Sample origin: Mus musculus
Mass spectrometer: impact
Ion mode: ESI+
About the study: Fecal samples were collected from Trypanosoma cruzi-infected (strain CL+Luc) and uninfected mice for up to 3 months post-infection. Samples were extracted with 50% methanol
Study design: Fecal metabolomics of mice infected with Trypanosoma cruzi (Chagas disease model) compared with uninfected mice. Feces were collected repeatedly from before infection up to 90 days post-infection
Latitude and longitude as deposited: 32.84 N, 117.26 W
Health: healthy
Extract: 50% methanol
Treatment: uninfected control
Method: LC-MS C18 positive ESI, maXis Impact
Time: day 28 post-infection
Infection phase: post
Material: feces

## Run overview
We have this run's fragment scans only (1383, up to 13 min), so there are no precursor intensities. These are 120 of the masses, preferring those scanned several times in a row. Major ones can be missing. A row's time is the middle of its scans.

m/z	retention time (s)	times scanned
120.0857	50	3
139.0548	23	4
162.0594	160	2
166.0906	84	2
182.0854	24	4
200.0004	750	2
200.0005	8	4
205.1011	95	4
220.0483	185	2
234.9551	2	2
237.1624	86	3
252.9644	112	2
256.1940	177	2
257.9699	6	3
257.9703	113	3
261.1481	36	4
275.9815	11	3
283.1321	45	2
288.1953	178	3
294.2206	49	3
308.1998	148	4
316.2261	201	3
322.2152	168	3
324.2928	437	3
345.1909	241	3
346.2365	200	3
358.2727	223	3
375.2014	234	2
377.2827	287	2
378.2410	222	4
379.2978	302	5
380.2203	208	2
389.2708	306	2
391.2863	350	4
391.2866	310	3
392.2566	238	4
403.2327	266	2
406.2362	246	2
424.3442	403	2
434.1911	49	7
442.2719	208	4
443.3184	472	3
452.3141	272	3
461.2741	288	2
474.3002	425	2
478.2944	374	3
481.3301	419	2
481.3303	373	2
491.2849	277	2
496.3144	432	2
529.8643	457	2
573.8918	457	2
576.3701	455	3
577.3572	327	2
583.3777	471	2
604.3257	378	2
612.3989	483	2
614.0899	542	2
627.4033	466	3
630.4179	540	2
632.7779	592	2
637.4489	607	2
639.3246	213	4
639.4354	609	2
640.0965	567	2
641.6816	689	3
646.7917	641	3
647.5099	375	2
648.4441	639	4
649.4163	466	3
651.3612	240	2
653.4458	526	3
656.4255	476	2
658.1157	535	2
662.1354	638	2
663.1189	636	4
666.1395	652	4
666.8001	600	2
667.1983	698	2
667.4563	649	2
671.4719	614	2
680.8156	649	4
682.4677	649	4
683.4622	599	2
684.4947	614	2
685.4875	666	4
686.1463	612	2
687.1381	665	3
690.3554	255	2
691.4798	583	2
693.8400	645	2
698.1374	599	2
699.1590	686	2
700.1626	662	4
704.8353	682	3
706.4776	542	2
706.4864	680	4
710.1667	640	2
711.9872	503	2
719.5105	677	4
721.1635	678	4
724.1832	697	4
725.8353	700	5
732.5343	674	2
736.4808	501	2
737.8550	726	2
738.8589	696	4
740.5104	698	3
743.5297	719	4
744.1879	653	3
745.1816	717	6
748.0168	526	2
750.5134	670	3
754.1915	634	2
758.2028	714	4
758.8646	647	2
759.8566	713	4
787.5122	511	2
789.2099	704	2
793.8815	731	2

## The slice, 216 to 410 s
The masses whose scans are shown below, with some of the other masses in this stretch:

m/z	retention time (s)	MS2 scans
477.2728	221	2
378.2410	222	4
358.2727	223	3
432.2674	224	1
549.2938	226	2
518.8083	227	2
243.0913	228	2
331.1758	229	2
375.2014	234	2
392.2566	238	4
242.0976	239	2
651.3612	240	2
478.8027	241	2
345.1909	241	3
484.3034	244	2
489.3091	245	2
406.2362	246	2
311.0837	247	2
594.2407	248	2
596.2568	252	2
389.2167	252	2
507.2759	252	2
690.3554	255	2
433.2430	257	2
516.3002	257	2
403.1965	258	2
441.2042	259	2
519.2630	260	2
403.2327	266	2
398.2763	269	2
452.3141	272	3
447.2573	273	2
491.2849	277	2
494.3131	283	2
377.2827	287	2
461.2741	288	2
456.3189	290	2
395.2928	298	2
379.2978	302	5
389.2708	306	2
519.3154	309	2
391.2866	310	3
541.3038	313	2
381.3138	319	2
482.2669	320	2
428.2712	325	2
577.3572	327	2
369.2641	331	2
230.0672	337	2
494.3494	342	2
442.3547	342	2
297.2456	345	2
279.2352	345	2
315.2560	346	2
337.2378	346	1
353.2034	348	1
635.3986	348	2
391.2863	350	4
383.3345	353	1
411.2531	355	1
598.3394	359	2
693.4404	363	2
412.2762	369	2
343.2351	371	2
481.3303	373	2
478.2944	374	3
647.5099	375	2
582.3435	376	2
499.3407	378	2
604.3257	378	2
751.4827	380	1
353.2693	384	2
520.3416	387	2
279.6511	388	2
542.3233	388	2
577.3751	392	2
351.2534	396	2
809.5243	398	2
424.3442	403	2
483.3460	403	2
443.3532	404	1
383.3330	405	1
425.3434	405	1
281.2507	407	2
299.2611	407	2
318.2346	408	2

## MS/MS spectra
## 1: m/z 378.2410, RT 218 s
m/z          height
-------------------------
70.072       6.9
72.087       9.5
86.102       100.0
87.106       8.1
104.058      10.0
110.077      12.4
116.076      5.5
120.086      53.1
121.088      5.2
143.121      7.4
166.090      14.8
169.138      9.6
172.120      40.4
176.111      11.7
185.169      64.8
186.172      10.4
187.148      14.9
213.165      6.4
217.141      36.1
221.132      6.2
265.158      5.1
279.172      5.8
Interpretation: Ion formula probably C20H32N3O4+. Much of the strong signal is not assigned to this ion.

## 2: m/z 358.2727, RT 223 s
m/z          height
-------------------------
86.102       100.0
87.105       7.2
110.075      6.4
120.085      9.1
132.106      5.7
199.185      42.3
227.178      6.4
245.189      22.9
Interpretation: Ion formula probably C18H36N3O4+. Much of the strong signal is not assigned to this ion.

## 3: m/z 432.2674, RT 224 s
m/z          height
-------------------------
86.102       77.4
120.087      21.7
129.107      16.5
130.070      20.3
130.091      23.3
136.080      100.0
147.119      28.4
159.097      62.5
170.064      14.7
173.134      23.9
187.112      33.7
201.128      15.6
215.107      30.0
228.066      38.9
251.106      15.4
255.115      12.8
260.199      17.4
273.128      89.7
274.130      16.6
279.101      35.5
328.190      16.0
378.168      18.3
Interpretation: Not annotated.

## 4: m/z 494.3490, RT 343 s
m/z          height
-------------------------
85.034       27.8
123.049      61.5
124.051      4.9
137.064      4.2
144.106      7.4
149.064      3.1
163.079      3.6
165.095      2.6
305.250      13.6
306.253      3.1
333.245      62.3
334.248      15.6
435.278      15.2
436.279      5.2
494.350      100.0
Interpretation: Neutral losses: C3H9N to 435.278. Ion formula probably C28H48NO6+. A better scan would help confirm this.

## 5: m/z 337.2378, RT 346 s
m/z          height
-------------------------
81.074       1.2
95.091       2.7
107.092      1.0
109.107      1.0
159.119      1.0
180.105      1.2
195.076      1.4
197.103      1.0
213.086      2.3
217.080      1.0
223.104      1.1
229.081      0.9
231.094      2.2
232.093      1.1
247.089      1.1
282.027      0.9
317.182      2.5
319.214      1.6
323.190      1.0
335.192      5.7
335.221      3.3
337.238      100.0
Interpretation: Ion formula probably C20H33O4+. A better scan would help confirm this.

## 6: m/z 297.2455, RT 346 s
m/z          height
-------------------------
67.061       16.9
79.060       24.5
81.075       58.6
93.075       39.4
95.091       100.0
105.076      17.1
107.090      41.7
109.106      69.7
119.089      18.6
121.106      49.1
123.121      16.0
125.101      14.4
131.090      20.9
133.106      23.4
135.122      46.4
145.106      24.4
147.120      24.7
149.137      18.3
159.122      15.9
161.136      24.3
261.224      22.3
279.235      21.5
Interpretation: Neutral losses: H2O to 279.235, 2 H2O to 261.224. Ion formula probably C18H33O3+. Much of the strong signal is not assigned to this ion.

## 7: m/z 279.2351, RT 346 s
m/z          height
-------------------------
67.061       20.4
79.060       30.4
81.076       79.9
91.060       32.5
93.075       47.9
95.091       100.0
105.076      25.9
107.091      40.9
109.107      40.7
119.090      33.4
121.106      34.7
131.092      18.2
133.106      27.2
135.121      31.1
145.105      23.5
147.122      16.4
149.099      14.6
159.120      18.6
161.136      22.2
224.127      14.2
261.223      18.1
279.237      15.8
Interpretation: Neutral losses: H2O to 261.223. Ion formula C18H31O2+; adduct and structure open. Much of the strong signal is not assigned to this ion.

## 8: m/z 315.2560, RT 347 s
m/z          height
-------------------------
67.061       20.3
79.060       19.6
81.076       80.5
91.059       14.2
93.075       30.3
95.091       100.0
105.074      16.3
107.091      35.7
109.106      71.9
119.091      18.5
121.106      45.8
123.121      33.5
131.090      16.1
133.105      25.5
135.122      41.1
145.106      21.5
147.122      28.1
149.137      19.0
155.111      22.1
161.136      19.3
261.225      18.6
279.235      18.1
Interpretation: Neutral losses: 2 H2O to 279.235, 3 H2O to 261.225. C18H35O4+; most likely C18H34O4 as [M+H]+. No structure assigned. Much of the strong signal is not assigned to this ion.

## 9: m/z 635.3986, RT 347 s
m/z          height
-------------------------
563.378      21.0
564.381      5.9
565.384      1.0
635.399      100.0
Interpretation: C30H60NaO12+; most likely C30H60O12 as [M+Na]+. No structure assigned. This ion alone may not settle the call. (p = 0.76)

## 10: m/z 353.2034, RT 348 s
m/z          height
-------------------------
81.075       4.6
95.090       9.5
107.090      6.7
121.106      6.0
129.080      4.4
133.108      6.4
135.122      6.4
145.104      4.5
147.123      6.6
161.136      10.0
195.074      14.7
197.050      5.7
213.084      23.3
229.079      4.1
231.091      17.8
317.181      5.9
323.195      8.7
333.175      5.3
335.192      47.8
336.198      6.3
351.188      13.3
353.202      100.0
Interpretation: Neutral losses: H2O to 335.192, CH2O to 323.195, 2 H2O to 317.181.

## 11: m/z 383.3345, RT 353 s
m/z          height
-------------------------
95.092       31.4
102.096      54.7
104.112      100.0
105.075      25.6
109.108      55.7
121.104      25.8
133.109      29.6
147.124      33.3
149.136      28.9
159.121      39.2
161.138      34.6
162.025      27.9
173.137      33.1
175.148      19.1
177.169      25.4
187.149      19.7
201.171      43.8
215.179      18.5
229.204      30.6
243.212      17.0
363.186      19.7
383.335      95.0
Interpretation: Ion formula probably C27H43O+.

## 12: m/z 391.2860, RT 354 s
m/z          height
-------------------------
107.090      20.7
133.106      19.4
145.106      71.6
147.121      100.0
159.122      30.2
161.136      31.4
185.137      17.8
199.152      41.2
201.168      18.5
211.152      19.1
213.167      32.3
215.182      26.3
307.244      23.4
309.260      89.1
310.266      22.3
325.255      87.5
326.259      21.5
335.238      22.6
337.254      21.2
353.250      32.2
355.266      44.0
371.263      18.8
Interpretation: Neutral losses: 2 H2O to 355.266, 3 H2O to 337.254. [M+H]+ of C24H38O4; best candidate, uncertain: 12-Ketolithocholic acid, CC(CCC(=O)O)C1CCC2C3CCC4CC(O)CCC4(C)C3CC(=O)C12C. Much of the strong signal is not assigned to this ion.

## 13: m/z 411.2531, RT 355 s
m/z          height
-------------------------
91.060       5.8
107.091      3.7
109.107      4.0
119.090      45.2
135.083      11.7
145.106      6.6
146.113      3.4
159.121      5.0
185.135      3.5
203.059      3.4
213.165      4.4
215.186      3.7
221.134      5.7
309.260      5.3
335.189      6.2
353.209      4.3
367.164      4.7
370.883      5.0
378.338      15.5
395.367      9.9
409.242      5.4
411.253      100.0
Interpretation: Ion formula probably C24H36NaO4+. A better scan would help confirm this.

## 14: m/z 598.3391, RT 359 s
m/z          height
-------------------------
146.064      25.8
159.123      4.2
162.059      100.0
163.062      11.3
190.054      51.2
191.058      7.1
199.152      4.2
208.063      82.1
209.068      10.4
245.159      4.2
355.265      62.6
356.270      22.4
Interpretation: Formula candidates: C31H52NO8S+ 0.09.

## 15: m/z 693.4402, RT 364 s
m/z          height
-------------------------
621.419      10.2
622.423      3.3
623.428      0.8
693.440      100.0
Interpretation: C33H66NaO13+; most likely C33H66O13 as [M+Na]+. No structure assigned. This ion alone may not settle the call. (p = 0.89)

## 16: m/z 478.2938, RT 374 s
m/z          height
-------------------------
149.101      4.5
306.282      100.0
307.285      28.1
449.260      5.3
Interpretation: Tentatively GP-NAE 18:2, CCCCCC=CCC=CCCCCCCCC(=O)NCCOP(=O)(O)OCC(O)CO or a related isomer (C23H44NO7P, [M+H]+). (p = 0.52)

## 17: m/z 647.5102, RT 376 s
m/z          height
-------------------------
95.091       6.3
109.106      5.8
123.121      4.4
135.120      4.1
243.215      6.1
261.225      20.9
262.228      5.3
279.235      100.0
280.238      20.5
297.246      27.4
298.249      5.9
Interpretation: Ion formula probably C36H71O9+. (p = 0.57)

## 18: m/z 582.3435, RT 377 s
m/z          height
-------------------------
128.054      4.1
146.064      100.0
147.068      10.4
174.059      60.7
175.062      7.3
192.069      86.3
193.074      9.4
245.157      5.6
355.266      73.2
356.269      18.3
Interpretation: Ion formula C34H48NO7+; adduct and structure open. A better scan would help confirm this. Much of the strong signal is not assigned to this ion.

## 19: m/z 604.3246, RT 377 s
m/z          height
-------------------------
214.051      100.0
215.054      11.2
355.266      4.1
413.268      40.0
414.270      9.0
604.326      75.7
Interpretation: Ion formula probably C34H47NNaO7+. (p = 0.64).
Possible structures for C34H47NO7 [M+Na]+ (probability): CC(CCC(=O)O)C1CCC2C3C(O)CC4CC(OC(=O)CC5C(=O)Nc6ccccc65)CCC4(C)C3CC(O)C12C (in silico), p=23%; not listed, p=77%

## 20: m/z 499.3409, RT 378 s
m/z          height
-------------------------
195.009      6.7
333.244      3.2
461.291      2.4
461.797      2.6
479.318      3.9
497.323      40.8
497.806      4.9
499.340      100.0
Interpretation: Ion formula probably C24H52O8P+. This spectrum alone may not be enough to confirm it.

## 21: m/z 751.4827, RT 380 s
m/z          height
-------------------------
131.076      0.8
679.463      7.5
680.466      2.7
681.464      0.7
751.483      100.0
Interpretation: Ion formula probably C36H72NaO14+. This ion alone may not settle the call. (p = 0.79)

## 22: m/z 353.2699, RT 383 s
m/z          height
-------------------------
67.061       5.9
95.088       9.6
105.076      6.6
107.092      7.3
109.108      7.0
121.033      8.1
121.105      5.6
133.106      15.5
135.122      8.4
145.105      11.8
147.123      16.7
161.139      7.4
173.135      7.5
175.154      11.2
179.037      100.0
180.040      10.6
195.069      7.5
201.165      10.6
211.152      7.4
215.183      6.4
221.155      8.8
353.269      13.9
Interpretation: Ion formula probably C21H37O4+. A better scan would help confirm this. Much of the strong signal is not assigned to this ion.

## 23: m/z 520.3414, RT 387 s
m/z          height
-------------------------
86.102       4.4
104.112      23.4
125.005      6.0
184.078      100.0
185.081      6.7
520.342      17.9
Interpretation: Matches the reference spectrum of LPC 18:2: C26H50NO7P, ion [M+H]+. Compound class: lysophosphatidylcholine.

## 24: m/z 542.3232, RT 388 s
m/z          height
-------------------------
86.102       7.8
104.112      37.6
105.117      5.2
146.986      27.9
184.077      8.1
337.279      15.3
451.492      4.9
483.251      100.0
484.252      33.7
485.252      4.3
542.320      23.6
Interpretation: Comes out with scan 23, and the two masses fit one molecule, C26H50NO7P, as [M+H]+ there and [M+Na]+ here. Neutral losses: C3H9N to 483.251. A weak lead: LPC 18:2, C26H50NO7P, [M+Na]+. A better scan would help confirm this. (p = 0.67)

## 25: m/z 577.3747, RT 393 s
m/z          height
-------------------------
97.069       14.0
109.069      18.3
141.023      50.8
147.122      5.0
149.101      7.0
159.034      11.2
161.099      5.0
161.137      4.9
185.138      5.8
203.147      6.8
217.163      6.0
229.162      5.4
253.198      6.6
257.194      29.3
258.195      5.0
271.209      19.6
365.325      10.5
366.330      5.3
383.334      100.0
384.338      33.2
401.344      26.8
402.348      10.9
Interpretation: Neutral losses: C6H8O6 to 401.344. C33H53O8+; most likely C33H52O8 as [M+H]+. No structure assigned. (p = 0.87) Likely class: Steroids and steroid derivatives.

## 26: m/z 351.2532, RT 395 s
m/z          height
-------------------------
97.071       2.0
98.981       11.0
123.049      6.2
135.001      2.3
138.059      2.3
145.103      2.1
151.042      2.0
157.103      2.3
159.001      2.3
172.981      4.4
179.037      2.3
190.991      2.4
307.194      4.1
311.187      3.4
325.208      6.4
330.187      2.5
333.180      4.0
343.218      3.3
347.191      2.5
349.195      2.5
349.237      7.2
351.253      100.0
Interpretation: Ion formula probably C19H36NaO4+. This ion alone may not settle the call.

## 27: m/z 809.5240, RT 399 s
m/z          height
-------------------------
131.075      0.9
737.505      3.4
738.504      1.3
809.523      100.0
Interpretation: C39H78NaO15+; most likely C39H78O15 as [M+Na]+. No structure assigned. This ion alone may not settle the call. (p = 0.71)

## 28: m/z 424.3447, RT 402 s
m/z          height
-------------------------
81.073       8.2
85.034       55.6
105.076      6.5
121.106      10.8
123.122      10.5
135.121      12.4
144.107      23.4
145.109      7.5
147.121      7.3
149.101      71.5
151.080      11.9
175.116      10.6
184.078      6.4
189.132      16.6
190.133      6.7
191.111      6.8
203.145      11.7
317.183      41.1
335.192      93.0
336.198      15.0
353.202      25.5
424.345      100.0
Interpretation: Ion formula probably C25H46NO4+. A better scan would help confirm this. Much of the strong signal is not assigned to this ion.

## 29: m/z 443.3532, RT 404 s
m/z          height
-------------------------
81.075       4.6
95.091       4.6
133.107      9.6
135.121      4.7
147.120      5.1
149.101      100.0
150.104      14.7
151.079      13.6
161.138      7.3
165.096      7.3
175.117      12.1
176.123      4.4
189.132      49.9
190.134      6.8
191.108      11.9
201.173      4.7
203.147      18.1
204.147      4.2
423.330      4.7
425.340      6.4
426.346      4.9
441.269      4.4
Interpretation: Ion formula probably C29H47O3+. A better scan would help confirm this. Much of the strong signal is not assigned to this ion.

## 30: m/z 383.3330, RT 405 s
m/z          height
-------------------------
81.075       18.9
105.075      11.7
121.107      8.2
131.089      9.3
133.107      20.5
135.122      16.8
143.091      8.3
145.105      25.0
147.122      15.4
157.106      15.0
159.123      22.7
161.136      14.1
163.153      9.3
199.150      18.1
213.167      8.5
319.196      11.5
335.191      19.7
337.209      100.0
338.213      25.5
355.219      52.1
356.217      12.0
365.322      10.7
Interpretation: Neutral losses: H2O to 365.322. Ion formula C27H43O+; adduct and structure open. A better scan would help confirm this. Much of the strong signal is not assigned to this ion.

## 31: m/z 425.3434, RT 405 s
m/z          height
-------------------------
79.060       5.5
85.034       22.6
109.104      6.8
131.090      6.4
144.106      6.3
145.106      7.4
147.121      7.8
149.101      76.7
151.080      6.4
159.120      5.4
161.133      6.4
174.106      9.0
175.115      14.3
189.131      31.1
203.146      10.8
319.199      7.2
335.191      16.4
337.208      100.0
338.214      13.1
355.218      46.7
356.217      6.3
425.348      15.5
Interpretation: Ion formula probably C29H45O2+. Much of the strong signal is not assigned to this ion.

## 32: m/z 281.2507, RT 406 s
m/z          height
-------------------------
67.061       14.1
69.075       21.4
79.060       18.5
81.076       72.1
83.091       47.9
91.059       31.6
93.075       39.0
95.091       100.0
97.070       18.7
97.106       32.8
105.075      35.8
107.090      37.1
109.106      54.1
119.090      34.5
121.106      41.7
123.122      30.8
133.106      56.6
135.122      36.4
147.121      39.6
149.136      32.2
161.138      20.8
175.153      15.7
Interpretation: Ion formula C18H33O2+; adduct and structure open. Much of the strong signal is not assigned to this ion.

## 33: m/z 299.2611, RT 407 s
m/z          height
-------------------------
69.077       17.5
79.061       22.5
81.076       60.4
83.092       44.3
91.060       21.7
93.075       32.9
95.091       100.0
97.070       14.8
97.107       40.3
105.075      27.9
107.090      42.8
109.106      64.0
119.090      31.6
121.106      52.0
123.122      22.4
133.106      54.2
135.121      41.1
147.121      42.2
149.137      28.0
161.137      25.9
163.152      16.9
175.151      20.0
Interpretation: Ion formula C18H35O3+; adduct and structure open. A better scan would help confirm this. Much of the strong signal is not assigned to this ion.

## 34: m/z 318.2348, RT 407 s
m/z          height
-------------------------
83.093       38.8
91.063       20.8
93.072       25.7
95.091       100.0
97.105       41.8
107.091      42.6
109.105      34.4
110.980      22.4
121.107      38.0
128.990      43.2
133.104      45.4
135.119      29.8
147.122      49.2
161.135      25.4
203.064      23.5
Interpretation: No annotation.

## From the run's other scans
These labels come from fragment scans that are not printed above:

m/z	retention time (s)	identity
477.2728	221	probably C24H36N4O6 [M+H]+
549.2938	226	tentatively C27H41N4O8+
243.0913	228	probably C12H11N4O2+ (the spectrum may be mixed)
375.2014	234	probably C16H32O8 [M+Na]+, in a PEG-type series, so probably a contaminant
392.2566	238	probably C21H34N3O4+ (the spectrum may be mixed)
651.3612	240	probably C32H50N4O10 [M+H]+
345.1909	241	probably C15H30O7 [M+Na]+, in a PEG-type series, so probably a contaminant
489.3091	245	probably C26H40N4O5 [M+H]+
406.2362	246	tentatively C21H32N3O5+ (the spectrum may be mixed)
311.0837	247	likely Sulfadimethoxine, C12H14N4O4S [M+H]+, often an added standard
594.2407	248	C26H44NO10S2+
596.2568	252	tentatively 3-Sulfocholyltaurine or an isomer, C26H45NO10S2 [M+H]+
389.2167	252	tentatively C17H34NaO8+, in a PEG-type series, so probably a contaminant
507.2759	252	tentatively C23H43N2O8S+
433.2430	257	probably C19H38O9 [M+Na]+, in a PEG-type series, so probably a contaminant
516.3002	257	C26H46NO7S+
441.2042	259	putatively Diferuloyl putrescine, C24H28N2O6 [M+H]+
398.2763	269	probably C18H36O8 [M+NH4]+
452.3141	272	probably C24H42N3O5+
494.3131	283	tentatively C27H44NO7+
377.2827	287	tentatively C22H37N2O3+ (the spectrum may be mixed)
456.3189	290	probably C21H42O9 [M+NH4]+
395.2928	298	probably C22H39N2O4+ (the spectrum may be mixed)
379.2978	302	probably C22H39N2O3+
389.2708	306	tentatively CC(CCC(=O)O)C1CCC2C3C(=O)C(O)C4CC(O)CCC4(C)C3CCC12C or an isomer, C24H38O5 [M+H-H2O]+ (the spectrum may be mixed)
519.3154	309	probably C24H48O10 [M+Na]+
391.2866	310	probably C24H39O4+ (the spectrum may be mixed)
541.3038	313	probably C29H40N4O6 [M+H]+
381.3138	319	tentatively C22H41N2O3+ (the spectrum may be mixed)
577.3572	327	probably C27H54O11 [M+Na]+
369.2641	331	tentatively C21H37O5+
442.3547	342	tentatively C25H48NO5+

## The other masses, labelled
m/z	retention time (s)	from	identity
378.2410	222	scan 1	tentatively C20H32N3O4+ (the spectrum may be mixed)
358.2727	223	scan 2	tentatively C18H36N3O4+ (the spectrum may be mixed)
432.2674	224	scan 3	no label
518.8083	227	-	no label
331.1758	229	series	probably an ethoxylated polymer, in a series 44.026 Da apart in neutral mass
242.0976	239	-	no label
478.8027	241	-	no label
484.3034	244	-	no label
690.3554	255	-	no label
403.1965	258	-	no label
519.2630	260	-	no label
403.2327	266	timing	probably [M+Na]+ of the molecule that gives 398.2763 (C18H36O8)
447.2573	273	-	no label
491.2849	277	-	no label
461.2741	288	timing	probably [M+Na]+ of the molecule that gives 456.3189 (C21H42O9)
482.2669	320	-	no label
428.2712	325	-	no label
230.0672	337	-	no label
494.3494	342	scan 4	tentatively C28H48NO6+
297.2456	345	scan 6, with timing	probably [M+H-H2O]+ of the molecule that gives 315.2560 (C18H34O4)
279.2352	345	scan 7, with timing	probably [M+H-2H2O]+ of the molecule that gives 315.2560 (C18H34O4)
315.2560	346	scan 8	probably C18H34O4 [M+H]+ (the spectrum may be mixed)
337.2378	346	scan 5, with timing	tentatively C20H33O4+, though it may just be [M+Na]+ of the molecule that gives 315.2560 (C18H34O4)
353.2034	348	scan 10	no label
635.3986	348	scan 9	probably C30H60O12 [M+Na]+
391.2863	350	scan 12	tentatively 12-Ketolithocholic acid, C24H38O4 [M+H]+ (the spectrum may be mixed)
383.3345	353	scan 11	tentatively C27H43O+
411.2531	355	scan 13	tentatively C24H36NaO4+
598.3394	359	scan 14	no label
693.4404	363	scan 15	probably C33H66O13 [M+Na]+
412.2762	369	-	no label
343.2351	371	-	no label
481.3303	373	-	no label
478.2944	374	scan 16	tentatively GP-NAE 18:2 or an isomer, C23H44NO7P [M+H]+
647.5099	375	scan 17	tentatively C36H71O9+
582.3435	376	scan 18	probably C34H48NO7+ (the spectrum may be mixed)
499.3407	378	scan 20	tentatively C24H52O8P+
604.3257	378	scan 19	tentatively C34H47NNaO7+
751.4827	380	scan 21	tentatively C36H72NaO14+
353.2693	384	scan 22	tentatively C21H37O4+ (the spectrum may be mixed)
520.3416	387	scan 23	putatively LPC 18:2, C26H50NO7P [M+H]+
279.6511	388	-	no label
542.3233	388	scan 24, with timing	probably [M+Na]+ of the molecule that gives 520.3416 (putatively LPC 18:2)
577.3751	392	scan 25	probably C33H52O8 [M+H]+
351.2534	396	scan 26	tentatively C19H36NaO4+
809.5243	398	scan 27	probably C39H78O15 [M+Na]+
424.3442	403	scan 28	tentatively C25H46NO4+ (the spectrum may be mixed)
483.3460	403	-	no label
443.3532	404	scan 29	tentatively C29H47O3+ (the spectrum may be mixed)
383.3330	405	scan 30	probably C27H43O+ (the spectrum may be mixed)
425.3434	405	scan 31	tentatively C29H45O2+ (the spectrum may be mixed)
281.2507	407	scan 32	probably C18H33O2+ (the spectrum may be mixed)
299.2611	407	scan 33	probably C18H35O3+ (the spectrum may be mixed)
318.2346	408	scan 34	no label

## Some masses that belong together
- At 269 s, 2 masses probably come from one molecule, C18H36O8: 398.2763 [M+NH4]+ and 403.2327 [M+Na]+.
- At 290 s, 2 masses probably come from one molecule, C21H42O9: 456.3189 [M+NH4]+ and 461.2741 [M+Na]+.
- At 346 s, 3 masses probably come from one molecule, C18H34O4: 315.2560 [M+H]+, 297.2456 [M+H-H2O]+ and 279.2352 [M+H-2H2O]+.
- At 387 s, 2 masses probably come from one molecule, putatively LPC 18:2 (C26H50NO7P): 520.3416 [M+H]+ and 542.3233 [M+Na]+.